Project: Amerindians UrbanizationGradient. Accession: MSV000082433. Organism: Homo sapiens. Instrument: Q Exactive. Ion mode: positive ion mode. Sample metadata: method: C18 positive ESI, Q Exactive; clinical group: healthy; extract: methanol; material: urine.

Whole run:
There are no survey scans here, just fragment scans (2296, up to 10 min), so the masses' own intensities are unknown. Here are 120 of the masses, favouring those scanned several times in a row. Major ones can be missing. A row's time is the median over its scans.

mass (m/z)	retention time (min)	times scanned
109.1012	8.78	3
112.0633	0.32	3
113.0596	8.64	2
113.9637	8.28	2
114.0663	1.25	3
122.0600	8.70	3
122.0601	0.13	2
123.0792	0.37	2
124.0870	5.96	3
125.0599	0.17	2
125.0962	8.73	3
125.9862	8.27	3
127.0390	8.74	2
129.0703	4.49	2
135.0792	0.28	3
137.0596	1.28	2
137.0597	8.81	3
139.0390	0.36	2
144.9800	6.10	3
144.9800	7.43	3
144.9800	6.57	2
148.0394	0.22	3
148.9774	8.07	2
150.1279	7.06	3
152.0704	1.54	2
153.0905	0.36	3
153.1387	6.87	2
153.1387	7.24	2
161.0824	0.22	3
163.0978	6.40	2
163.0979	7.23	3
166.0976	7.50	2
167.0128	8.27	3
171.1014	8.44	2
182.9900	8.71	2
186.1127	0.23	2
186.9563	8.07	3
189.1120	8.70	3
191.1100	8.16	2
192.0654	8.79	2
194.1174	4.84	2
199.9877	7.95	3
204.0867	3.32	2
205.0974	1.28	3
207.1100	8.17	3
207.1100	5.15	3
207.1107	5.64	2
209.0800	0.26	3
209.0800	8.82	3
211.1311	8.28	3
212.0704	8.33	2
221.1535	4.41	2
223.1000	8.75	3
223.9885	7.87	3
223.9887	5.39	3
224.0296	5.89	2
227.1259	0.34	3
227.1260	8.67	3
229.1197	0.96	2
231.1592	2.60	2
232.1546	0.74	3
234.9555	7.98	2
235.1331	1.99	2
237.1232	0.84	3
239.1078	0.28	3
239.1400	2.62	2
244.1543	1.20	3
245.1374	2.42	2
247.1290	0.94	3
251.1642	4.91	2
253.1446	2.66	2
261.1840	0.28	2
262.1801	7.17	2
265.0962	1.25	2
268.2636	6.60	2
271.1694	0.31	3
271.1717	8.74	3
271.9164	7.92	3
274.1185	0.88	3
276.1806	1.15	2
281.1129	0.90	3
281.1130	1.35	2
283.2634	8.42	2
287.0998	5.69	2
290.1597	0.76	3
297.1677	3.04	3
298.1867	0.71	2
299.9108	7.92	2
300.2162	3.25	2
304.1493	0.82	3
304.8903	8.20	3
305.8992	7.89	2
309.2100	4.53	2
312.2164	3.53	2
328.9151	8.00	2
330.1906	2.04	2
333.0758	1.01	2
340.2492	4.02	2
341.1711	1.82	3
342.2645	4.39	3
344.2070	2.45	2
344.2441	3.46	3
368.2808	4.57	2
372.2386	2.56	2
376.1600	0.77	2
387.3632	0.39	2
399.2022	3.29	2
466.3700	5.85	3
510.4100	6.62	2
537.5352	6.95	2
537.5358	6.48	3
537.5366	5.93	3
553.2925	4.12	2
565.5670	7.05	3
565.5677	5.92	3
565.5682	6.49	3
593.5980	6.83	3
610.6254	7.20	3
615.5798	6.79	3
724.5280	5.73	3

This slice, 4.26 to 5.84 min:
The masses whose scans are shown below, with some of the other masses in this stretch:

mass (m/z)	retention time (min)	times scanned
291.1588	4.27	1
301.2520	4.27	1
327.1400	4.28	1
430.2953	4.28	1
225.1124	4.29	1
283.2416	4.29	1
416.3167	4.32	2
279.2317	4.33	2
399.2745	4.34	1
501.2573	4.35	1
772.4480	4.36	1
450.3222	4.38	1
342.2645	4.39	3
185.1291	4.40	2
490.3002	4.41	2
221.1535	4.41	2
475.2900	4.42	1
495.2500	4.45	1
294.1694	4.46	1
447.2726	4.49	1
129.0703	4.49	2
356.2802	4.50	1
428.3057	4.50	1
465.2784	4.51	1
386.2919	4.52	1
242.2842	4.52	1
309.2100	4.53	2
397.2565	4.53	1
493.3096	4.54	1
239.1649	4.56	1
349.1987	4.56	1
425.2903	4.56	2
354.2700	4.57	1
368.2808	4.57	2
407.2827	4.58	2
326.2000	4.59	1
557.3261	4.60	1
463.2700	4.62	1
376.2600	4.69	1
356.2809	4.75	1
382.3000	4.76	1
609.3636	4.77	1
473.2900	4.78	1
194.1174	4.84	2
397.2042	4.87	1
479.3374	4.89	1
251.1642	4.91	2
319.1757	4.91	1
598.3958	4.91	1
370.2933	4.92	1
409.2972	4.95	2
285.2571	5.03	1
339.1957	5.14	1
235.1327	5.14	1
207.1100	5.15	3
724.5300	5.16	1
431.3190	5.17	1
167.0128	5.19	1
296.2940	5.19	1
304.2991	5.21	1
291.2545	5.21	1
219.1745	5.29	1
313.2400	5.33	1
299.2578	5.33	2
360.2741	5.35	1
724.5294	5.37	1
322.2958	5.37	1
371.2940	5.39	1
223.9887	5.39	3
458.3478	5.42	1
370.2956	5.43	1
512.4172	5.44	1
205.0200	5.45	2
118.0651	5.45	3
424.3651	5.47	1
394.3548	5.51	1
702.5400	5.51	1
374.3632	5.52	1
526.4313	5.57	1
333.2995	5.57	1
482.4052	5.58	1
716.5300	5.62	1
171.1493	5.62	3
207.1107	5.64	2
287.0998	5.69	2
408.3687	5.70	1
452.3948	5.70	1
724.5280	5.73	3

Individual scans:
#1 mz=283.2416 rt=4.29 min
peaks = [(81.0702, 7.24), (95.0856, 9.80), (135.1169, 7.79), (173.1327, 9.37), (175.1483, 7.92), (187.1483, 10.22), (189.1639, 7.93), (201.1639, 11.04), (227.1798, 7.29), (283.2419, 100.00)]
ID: Composition C21H31+; not identified further. Confidence 0.95.
Assigned peaks:
m/z 283.2419 C21H31+ (precursor)
m/z 227.1798 C17H23+ (C4H8 lost)
m/z 201.1639 C15H21+ (C6H10 lost)
m/z 189.1639 C14H21+ (C7H10 lost)
m/z 187.1483 C14H19+ (C7H12 lost)
m/z 175.1483 C13H19+ (C8H12 lost)
m/z 173.1327 C13H17+ (C8H14 lost)
m/z 135.1169 C10H15+ (C11H16 lost)
m/z 95.0856 C7H11+ (C14H20 lost)
m/z 81.0702 C6H9+
Chance of each structure for C21H34O2 [M+H-2H2O]+:
C=CC1CCC2C3C(O)CC4CC(O)CCC4(C)C3CCC12C (0.13)
C=CC1CCC2C3CCC4CC(O)CCC4(C)C3CC(O)C12C (0.09)
other (0.78)

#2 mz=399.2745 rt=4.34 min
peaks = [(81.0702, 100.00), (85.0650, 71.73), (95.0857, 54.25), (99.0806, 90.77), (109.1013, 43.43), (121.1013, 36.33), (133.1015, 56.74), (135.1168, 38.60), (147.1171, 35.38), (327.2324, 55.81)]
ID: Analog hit: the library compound | CC1CCC2(CO)C(C(=O)O)=CCCC2C1(C)CCC(CO)CCO | [M+H]+ | delta +44.0262 | +C2H4O. Ion C22H39O6+, neutral C22H38O6. The link is tentative.
Assigned peaks:
m/z 327.2324 C22H31O2+
m/z 147.1171 C11H15+
m/z 135.1168 C10H15+
m/z 133.1015 C10H13+
m/z 121.1013 C9H13+
m/z 109.1013 C8H13+
m/z 95.0857 C7H11+
m/z 85.0650 C5H9O+
m/z 81.0702 C6H9+

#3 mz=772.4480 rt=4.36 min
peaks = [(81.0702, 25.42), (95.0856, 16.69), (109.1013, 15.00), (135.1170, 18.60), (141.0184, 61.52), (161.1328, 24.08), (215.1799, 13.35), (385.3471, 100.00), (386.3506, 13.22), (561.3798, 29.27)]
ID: Ion C39H66NO14+, likely [M+NH4]+ of C39H62O14; structure open. Confidence 0.94.
Assigned peaks:
m/z 561.3798 C33H53O7+
m/z 385.3471 C27H45O+
m/z 215.1799 C16H23+
m/z 161.1328 C12H17+
m/z 141.0184 C6H5O4+
m/z 135.1170 C10H15+
m/z 109.1013 C8H13+
m/z 95.0856 C7H11+
m/z 81.0702 C6H9+

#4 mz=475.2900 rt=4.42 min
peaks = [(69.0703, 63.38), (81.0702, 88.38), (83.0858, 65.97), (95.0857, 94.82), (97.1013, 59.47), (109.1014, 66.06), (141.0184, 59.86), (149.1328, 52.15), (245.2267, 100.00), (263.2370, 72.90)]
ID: Composition C24H43O9+; not identified further. Confidence 0.91.
Assigned peaks:
m/z 263.2370 C18H31O+
m/z 245.2267 C18H29+
m/z 149.1328 C11H17+
m/z 141.0184 C6H5O4+
m/z 109.1014 C8H13+
m/z 97.1013 C7H13+
m/z 95.0857 C7H11+
m/z 83.0858 C6H11+
m/z 81.0702 C6H9+
m/z 69.0703 C5H9+

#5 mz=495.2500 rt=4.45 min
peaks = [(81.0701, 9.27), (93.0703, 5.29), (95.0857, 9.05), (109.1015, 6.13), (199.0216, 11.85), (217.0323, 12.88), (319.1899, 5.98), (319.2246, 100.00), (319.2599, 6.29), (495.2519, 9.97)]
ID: By mass alone: 109.1015 C8H13+, 95.0857 C7H11+, 93.0703 C7H9+, 81.0701 C6H9+.

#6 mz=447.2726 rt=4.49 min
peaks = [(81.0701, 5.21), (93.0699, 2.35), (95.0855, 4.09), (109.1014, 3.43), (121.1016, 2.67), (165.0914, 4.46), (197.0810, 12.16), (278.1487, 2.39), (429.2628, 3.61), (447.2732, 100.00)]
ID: Ion formula probably C24H40NaO6+. This ion alone may not settle the call. Confidence 0.71.
Assigned peaks:
m/z 447.2732 C24H40NaO6+ (precursor)
m/z 429.2628 C24H38NaO5+ (H2O lost)
m/z 197.0810 C10H13O4+
m/z 165.0914 C10H13O2+
m/z 121.1016 C9H13+
m/z 109.1014 C8H13+
m/z 95.0855 C7H11+
m/z 93.0699 C7H9+
m/z 81.0701 C6H9+

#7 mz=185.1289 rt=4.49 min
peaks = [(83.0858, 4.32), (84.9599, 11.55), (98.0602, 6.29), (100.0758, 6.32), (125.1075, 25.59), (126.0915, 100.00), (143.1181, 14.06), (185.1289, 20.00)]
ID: Ion C9H17N2O2+, likely [M+H]+ of C9H16N2O2; structure open. Confidence 0.87.
Assigned peaks:
m/z 185.1289 C9H17N2O2+ (precursor)
m/z 143.1181 C7H15N2O+ (C2H2O lost)
m/z 126.0915 C7H12NO+ (C2H5NO lost)
m/z 125.1075 C7H13N2+ (C2H4O2 lost)
m/z 100.0758 C5H10NO+ (C4H7NO lost)
m/z 98.0602 C5H8NO+ (C4H9NO lost)
m/z 83.0858 C6H11+ (C3H6N2O2 lost)
Chance of each structure for C9H16N2O2 [M+H]+:
N-[3-(2-oxopyrrolidin-1-yl)propyl]acetamide, CC(=O)NCCCN1CCCC1=O (0.43)
other (0.57)

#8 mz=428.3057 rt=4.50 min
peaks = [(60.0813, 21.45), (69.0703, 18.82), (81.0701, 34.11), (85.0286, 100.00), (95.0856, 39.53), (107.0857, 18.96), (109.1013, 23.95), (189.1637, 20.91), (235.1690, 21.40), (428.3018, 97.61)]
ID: By mass alone: 109.1013 C8H13+, 107.0857 C8H11+, 95.0856 C7H11+, 85.0286 C4H5O2+, 81.0701 C6H9+, 69.0703 C5H9+, 60.0813 C3H10N+.

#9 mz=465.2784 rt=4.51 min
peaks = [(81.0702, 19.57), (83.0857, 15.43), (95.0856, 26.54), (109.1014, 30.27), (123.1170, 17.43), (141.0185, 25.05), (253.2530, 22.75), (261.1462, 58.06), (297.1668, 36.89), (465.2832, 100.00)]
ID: By mass alone: 123.1170 C9H15+, 109.1014 C8H13+, 95.0856 C7H11+, 83.0857 C6H11+, 81.0702 C6H9+.

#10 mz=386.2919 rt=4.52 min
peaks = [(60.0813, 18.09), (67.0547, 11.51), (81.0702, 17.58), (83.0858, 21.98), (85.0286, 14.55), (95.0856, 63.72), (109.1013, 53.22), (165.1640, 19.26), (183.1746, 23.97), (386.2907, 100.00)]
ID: Composition C21H40NO5+; not identified further. Confidence 1.00.
Assigned peaks:
m/z 386.2907 C21H40NO5+ (precursor)
m/z 183.1746 C12H23O+
m/z 165.1640 C12H21+
m/z 109.1013 C8H13+
m/z 95.0856 C7H11+
m/z 85.0286 C4H5O2+
m/z 83.0858 C6H11+
m/z 81.0702 C6H9+
m/z 67.0547 C5H7+
m/z 60.0813 C3H10N+

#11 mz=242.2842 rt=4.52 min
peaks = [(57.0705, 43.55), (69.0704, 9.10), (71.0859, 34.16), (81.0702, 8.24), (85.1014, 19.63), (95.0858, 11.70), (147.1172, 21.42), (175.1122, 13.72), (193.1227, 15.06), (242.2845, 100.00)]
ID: Composition C16H36N+; not identified further.

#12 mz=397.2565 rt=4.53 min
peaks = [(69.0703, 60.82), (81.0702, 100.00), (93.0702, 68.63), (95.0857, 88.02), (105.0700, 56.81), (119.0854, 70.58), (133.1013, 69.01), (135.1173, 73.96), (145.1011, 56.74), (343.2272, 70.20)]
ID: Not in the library, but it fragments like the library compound (CC1CCC2(CO)C(C(=O)O)=CCCC2C1(C)CCC(CO)CCO) offset by +42.0106 = +C2H2O. So [M+H]+ of C22H36O6. The link is tentative.
Assigned peaks:
m/z 343.2272 C22H31O3+ (3 H2O lost)
m/z 145.1011 C11H13+
m/z 135.1173 C10H15+
m/z 133.1013 C10H13+
m/z 119.0854 C9H11+
m/z 105.0700 C8H9+
m/z 95.0857 C7H11+
m/z 93.0702 C7H9+
m/z 81.0702 C6H9+
m/z 69.0703 C5H9+

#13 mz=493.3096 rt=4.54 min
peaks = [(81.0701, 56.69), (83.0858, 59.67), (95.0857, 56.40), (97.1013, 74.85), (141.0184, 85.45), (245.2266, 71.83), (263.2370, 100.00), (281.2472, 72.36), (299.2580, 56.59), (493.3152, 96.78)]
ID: By mass alone: 97.1013 C7H13+, 95.0857 C7H11+, 83.0858 C6H11+, 81.0701 C6H9+. Formula candidates: C27H45N2O4S+, score 0.45.

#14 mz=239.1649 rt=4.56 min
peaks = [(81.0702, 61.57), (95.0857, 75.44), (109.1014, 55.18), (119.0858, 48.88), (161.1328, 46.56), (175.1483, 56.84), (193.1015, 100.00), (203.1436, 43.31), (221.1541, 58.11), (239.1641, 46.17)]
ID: Composition C14H23O3+; not identified further. Confidence 1.00.
Assigned peaks:
m/z 239.1641 C14H23O3+ (precursor)
m/z 221.1541 C14H21O2+ (H2O lost)
m/z 203.1436 C14H19O+ (2 H2O lost)
m/z 175.1483 C13H19+ (CH2O2 + H2O lost)
m/z 161.1328 C12H17+ (C2H6O3 lost)
m/z 119.0858 C9H11+ (C5H12O3 lost)
m/z 109.1014 C8H13+ (C6H10O3 lost)
m/z 95.0857 C7H11+ (C7H12O3 lost)
m/z 81.0702 C6H9+ (C8H14O3 lost)

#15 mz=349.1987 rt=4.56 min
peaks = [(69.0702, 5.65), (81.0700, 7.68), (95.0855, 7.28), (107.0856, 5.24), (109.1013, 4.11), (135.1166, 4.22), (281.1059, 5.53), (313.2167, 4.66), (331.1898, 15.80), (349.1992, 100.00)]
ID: Ion formula probably C18H30NaO5+. Confidence 0.80.
Assigned peaks:
m/z 349.1992 C18H30NaO5+ (precursor)
m/z 331.1898 C18H28NaO4+ (H2O lost)
m/z 135.1166 C10H15+
m/z 109.1013 C8H13+
m/z 107.0856 C8H11+
m/z 95.0855 C7H11+
m/z 81.0700 C6H9+
m/z 69.0702 C5H9+

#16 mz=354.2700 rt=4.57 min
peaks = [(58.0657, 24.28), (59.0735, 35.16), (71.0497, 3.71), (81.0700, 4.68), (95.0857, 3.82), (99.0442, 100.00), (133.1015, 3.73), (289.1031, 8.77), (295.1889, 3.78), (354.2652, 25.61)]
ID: By mass alone: 99.0442 C5H7O2+, 58.0657 C3H8N+.

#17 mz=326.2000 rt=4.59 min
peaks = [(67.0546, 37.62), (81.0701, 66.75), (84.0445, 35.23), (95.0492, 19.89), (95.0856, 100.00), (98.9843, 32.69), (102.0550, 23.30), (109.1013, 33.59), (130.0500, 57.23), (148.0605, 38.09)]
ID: Formula candidates: C14H32NO5S+, score 0.57. Under C14H32NO5S+: assigned ions: 148.0605 C5H10NO4+, 130.0500 C5H8NO3+, 109.1013 C8H13+, 102.0550 C4H8NO2+, 95.0856 C7H11+, 95.0492 C6H7O+, 84.0445 C4H6NO+, 81.0701 C6H9+, 67.0546 C5H7+.

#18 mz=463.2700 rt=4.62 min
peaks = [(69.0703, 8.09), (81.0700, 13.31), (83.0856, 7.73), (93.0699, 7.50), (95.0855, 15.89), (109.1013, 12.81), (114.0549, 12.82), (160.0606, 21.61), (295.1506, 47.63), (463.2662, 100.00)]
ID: By mass alone: 114.0549 C5H8NO2+, 109.1013 C8H13+, 95.0855 C7H11+, 93.0699 C7H9+, 83.0856 C6H11+, 81.0700 C6H9+, 69.0703 C5H9+.

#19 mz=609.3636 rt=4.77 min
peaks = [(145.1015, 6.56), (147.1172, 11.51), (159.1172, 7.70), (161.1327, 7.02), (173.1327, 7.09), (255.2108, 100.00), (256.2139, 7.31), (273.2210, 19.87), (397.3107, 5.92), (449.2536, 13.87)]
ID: Ion C33H53O10+, likely [M+H]+ of C33H52O10; structure open. Confidence 0.97.
Assigned peaks:
m/z 449.2536 C25H37O7+ (C8H16O3 lost)
m/z 397.3107 C27H41O2+
m/z 273.2210 C19H29O+
m/z 255.2108 C19H27+
m/z 173.1327 C13H17+
m/z 161.1327 C12H17+
m/z 159.1172 C12H15+
m/z 147.1172 C11H15+
m/z 145.1015 C11H13+

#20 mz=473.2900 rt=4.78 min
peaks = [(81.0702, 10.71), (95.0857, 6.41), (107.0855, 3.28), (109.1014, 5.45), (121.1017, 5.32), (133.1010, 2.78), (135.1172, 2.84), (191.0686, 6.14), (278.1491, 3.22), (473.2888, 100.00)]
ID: Ion formula probably C28H41O6+. Confidence 0.80.
Assigned peaks:
m/z 473.2888 C28H41O6+ (precursor)
m/z 135.1172 C10H15+
m/z 133.1010 C10H13+
m/z 121.1017 C9H13+
m/z 109.1014 C8H13+
m/z 107.0855 C8H11+
m/z 95.0857 C7H11+
m/z 81.0702 C6H9+

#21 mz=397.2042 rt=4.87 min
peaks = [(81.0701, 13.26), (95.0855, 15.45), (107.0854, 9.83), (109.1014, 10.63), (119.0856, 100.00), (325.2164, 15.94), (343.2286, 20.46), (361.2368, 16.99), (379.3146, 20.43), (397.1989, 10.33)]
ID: By mass alone: 119.0856 C9H11+, 109.1014 C8H13+, 107.0854 C8H11+, 95.0855 C7H11+, 81.0701 C6H9+.

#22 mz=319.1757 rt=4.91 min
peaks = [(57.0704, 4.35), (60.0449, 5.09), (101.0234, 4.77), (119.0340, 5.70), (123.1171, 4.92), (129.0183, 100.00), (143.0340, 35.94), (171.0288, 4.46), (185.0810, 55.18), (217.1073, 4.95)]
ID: Ion C15H27O7+, likely [M+H]+ of C15H26O7; structure open. Confidence 0.98.
Assigned peaks:
m/z 217.1073 C10H17O5+ (C5H10O2 lost)
m/z 185.0810 C9H13O4+ (C6H14O3 lost)
m/z 171.0288 C7H7O5+
m/z 143.0340 C6H7O4+ (C9H20O3 lost)
m/z 129.0183 C5H5O4+ (C10H22O3 lost)
m/z 123.1171 C9H15+ (C6H12O7 lost)
m/z 119.0340 C4H7O4+
m/z 101.0234 C4H5O3+
m/z 57.0704 C4H9+
Chance of each structure for C15H26O7 [M+H]+:
CCCCOC(=O)CC(O)(CC(=O)OCCCC)C(=O)OC (in silico) (0.12)
CCCCOC(=O)CC(O)(CC(=O)OC)C(=O)OCCCC (in silico) (0.07)
CCCCOC(CC(=O)OC)(CC(=O)OCCC)C(=O)OC (0.03)
other (0.78)

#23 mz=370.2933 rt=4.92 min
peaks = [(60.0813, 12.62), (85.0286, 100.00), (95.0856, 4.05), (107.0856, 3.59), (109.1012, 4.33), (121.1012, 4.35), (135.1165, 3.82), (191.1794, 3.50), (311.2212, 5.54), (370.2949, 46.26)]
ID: Fragments are those of a acylcarnitine. Mass fits CAR 14:1, C21H39NO4, as [M+H]+.
Assigned peaks:
m/z 370.2949 C21H40NO4+ (precursor)
m/z 311.2212 C18H31O4+ (C3H9N lost)
m/z 121.1012 C9H13+
m/z 109.1012 C8H13+
m/z 95.0856 C7H11+
m/z 85.0286 C4H5O2+
m/z 60.0813 C3H10N+

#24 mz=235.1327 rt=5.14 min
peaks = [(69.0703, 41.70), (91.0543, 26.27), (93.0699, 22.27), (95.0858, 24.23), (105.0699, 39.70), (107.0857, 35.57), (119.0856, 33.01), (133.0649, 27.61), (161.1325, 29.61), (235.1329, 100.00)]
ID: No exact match. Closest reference: 8a-methyl-3,5-dimethylidene-dodecahydronaphtho[2,3-b]furan-2-one, C=C1C(=O)OC2CC3(C)CCCC(=C)C3CC12 ([M+H]+ 233.1536), shifted by +1.9793 (+O -CH2). Formula C14H18O3, [M+H]+. The scaffold is a hypothesis.
Assigned peaks:
m/z 235.1329 C14H19O3+ (precursor)
m/z 161.1325 C12H17+ (C2H2O3 lost)
m/z 133.0649 C9H9O+ (C5H10O2 lost)
m/z 119.0856 C9H11+ (C5H8O3 lost)
m/z 107.0857 C8H11+ (C6H8O3 lost)
m/z 105.0699 C8H9+ (C6H10O3 lost)
m/z 95.0858 C7H11+ (C7H8O3 lost)
m/z 93.0699 C7H9+ (C7H10O3 lost)
m/z 91.0543 C7H7+ (C7H12O3 lost)
m/z 69.0703 C5H9+ (C9H10O3 lost)

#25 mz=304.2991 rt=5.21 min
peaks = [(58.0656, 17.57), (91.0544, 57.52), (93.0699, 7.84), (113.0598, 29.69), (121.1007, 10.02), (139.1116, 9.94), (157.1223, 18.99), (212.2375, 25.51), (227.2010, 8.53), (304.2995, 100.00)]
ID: Composition C21H38N+; not identified further. Confidence 0.99.
Assigned peaks:
m/z 304.2995 C21H38N+ (precursor)
m/z 212.2375 C14H30N+ (C7H8 lost)
m/z 121.1007 C9H13+ (C12H25N lost)
m/z 93.0699 C7H9+
m/z 91.0544 C7H7+
m/z 58.0656 C3H8N+

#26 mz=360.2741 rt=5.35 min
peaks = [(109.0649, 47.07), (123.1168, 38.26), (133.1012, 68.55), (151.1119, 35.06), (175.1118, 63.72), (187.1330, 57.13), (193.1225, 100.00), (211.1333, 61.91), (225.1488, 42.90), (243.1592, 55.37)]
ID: Ion formula probably C19H38NO5+. Confidence 0.53.
Assigned peaks:
m/z 243.1592 C13H23O4+ (C6H15NO lost)
m/z 193.1225 C12H17O2+
m/z 187.1330 C10H19O3+ (C9H19NO2 lost)
m/z 175.1118 C12H15O+
m/z 151.1119 C10H15O+
m/z 133.1012 C10H13+
m/z 123.1168 C9H15+
m/z 109.0649 C7H9O+

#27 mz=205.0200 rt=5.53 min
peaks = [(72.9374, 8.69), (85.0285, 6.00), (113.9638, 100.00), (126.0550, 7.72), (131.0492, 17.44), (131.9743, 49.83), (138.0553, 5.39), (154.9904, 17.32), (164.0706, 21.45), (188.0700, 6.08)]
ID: Reads as inorganic or metal-containing ion. This scan alone may not settle the call. Confidence 0.78.

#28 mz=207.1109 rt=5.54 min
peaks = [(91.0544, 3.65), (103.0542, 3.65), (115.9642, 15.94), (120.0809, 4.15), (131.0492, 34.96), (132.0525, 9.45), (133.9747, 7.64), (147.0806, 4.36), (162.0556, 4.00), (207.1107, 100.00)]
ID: By mass alone: 103.0542 C8H7+.

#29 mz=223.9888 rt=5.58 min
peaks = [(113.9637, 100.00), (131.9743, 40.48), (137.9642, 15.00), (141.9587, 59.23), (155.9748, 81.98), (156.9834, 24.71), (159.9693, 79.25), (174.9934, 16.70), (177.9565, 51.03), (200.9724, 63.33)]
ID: Reads as inorganic or metal-containing ion. Confidence 0.80.

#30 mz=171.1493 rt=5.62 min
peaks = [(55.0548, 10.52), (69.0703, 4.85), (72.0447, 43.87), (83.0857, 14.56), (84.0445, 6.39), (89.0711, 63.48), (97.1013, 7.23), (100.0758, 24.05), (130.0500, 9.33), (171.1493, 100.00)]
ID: [M+H]+ of C9H18N2O; a weak lead is 3-Cyclohexyl-1,1-dimethylurea, CN(C)C(=O)NC1CCCCC1 or something close to it. Confidence 0.58.
Assigned peaks:
m/z 171.1493 C9H19N2O+ (precursor)
m/z 100.0758 C5H10NO+ (C4H9N lost)
m/z 97.1013 C7H13+ (C2H6N2O lost)
m/z 89.0711 C3H9N2O+ (C6H10 lost)
m/z 84.0445 C4H6NO+ (C5H13N lost)
m/z 83.0857 C6H11+ (C3H8N2O lost)
m/z 72.0447 C3H6NO+ (C6H13N lost)
m/z 69.0703 C5H9+ (C4H10N2O lost)
m/z 55.0548 C4H7+ (C5H12N2O lost)
Chance of each structure for C9H18N2O [M+H]+:
3-Cyclohexyl-1,1-dimethylurea, CN(C)C(=O)NC1CCCCC1 (0.45)
other (0.55)

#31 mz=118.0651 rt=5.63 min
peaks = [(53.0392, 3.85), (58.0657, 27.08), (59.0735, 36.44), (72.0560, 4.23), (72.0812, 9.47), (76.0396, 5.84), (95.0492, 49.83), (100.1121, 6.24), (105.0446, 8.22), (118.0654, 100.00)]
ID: Composition C8H8N+; not identified further.

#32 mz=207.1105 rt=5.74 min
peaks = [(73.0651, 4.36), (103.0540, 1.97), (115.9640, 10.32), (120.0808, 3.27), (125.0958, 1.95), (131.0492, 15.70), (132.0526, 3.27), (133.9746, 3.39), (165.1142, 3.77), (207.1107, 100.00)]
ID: Ion formula probably C9H16N2NaO2+. This ion alone may not settle the call.

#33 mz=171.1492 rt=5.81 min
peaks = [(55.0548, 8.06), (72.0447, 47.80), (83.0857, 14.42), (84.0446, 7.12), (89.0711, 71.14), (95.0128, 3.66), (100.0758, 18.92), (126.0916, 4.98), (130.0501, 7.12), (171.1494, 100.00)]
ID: [M+H]+ of C9H18N2O; a weak lead is 3-Cyclohexyl-1,1-dimethylurea, CN(C)C(=O)NC1CCCCC1 or something close to it. Confidence 0.58.
Assigned peaks:
m/z 171.1494 C9H19N2O+ (precursor)
m/z 126.0916 C7H12NO+ (C2H7N lost)
m/z 100.0758 C5H10NO+ (C4H9N lost)
m/z 89.0711 C3H9N2O+ (C6H10 lost)
m/z 84.0446 C4H6NO+ (C5H13N lost)
m/z 83.0857 C6H11+ (C3H8N2O lost)
m/z 72.0447 C3H6NO+ (C6H13N lost)
m/z 55.0548 C4H7+ (C5H12N2O lost)
Chance of each structure for C9H18N2O [M+H]+:
3-Cyclohexyl-1,1-dimethylurea, CN(C)C(=O)NC1CCCCC1 (0.46)
other (0.54)

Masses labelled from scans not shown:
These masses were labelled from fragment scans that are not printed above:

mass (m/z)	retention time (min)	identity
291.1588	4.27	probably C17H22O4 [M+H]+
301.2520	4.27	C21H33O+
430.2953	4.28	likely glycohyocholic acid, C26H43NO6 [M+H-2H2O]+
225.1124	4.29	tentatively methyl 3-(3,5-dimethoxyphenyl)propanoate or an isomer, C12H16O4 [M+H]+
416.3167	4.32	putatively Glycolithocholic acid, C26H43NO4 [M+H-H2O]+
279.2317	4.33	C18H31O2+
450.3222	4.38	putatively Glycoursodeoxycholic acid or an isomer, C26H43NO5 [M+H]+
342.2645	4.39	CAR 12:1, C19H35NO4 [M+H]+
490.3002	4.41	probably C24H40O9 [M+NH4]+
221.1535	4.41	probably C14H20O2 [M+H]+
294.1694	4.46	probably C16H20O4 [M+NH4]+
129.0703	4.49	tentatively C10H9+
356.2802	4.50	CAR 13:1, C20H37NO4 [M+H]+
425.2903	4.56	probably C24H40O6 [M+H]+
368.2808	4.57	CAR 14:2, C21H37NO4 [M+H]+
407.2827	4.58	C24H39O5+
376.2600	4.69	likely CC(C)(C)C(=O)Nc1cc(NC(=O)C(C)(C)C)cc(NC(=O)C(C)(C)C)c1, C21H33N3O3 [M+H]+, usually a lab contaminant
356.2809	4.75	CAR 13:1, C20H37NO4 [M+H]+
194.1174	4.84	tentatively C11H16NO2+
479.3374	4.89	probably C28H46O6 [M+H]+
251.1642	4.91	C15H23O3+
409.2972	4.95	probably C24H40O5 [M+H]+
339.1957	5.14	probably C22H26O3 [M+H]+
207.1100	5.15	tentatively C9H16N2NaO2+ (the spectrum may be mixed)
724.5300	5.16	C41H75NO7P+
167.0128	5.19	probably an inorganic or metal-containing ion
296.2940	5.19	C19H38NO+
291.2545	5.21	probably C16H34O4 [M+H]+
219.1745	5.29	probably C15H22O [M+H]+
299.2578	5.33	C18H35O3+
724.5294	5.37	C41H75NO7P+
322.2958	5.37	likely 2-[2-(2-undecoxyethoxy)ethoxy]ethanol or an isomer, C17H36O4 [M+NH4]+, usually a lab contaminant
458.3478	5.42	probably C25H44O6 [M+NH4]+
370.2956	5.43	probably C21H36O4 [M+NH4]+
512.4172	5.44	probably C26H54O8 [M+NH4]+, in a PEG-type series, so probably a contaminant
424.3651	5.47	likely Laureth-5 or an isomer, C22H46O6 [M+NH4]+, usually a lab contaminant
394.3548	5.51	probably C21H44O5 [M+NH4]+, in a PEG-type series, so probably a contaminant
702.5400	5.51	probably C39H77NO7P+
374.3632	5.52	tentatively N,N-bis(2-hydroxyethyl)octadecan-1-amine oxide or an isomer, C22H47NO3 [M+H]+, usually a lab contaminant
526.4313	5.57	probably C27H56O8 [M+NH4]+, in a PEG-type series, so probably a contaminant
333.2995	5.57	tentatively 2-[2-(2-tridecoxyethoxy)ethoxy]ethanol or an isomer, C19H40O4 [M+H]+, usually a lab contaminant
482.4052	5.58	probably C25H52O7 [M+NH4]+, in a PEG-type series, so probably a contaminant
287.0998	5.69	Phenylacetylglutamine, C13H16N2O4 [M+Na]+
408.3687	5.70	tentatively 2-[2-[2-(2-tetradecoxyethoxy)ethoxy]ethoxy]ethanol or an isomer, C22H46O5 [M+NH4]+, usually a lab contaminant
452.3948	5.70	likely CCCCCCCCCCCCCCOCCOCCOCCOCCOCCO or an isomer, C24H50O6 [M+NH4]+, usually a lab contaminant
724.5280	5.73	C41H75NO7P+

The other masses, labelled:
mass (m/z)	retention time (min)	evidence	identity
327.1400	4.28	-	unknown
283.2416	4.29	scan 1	C21H31+
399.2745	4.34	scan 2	probably C22H38O6 [M+H]+
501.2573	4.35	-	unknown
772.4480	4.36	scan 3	probably C39H62O14 [M+NH4]+
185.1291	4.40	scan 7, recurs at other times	probably C9H16N2O2 [M+H]+ (perhaps background, or a peak's tail)
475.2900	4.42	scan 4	C24H43O9+
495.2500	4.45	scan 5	unknown
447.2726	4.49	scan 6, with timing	probably [M+Na]+ of the molecule that gives 425.2903 (C24H40O6)
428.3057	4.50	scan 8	unknown
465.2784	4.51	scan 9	unknown
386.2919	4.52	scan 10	C21H40NO5+
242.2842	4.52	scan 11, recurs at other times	probably C16H36N+ (perhaps background, or a peak's tail)
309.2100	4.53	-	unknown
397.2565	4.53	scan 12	probably C22H36O6 [M+H]+
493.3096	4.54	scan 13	unknown
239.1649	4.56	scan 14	C14H23O3+
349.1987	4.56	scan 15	tentatively C18H30NaO5+
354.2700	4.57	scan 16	unknown
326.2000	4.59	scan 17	unknown
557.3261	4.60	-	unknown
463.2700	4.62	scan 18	unknown
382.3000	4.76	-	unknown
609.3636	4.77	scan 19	probably C33H52O10 [M+H]+
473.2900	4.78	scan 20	tentatively C28H41O6+
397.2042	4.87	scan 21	unknown
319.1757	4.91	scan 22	probably C15H26O7 [M+H]+
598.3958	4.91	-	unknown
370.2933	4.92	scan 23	CAR 14:1, C21H39NO4 [M+H]+
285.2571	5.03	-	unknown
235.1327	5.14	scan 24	probably C14H18O3 [M+H]+
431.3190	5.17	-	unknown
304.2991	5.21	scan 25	C21H38N+
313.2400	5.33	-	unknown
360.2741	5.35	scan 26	tentatively C19H38NO5+
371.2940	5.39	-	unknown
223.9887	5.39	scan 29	probably an inorganic or metal-containing ion
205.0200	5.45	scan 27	probably an inorganic or metal-containing ion
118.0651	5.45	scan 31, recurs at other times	probably C8H8N+ (perhaps background, or a peak's tail)
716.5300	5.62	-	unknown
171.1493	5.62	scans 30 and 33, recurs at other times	tentatively 3-Cyclohexyl-1,1-dimethylurea or an isomer, C9H18N2O [M+H]+ (perhaps background, or a peak's tail)
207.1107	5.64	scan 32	tentatively C9H16N2NaO2+

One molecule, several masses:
- At 4.56 min, 2 masses probably come from one molecule, C24H40O6: 425.2903 [M+H]+ and 447.2726 [M+Na]+.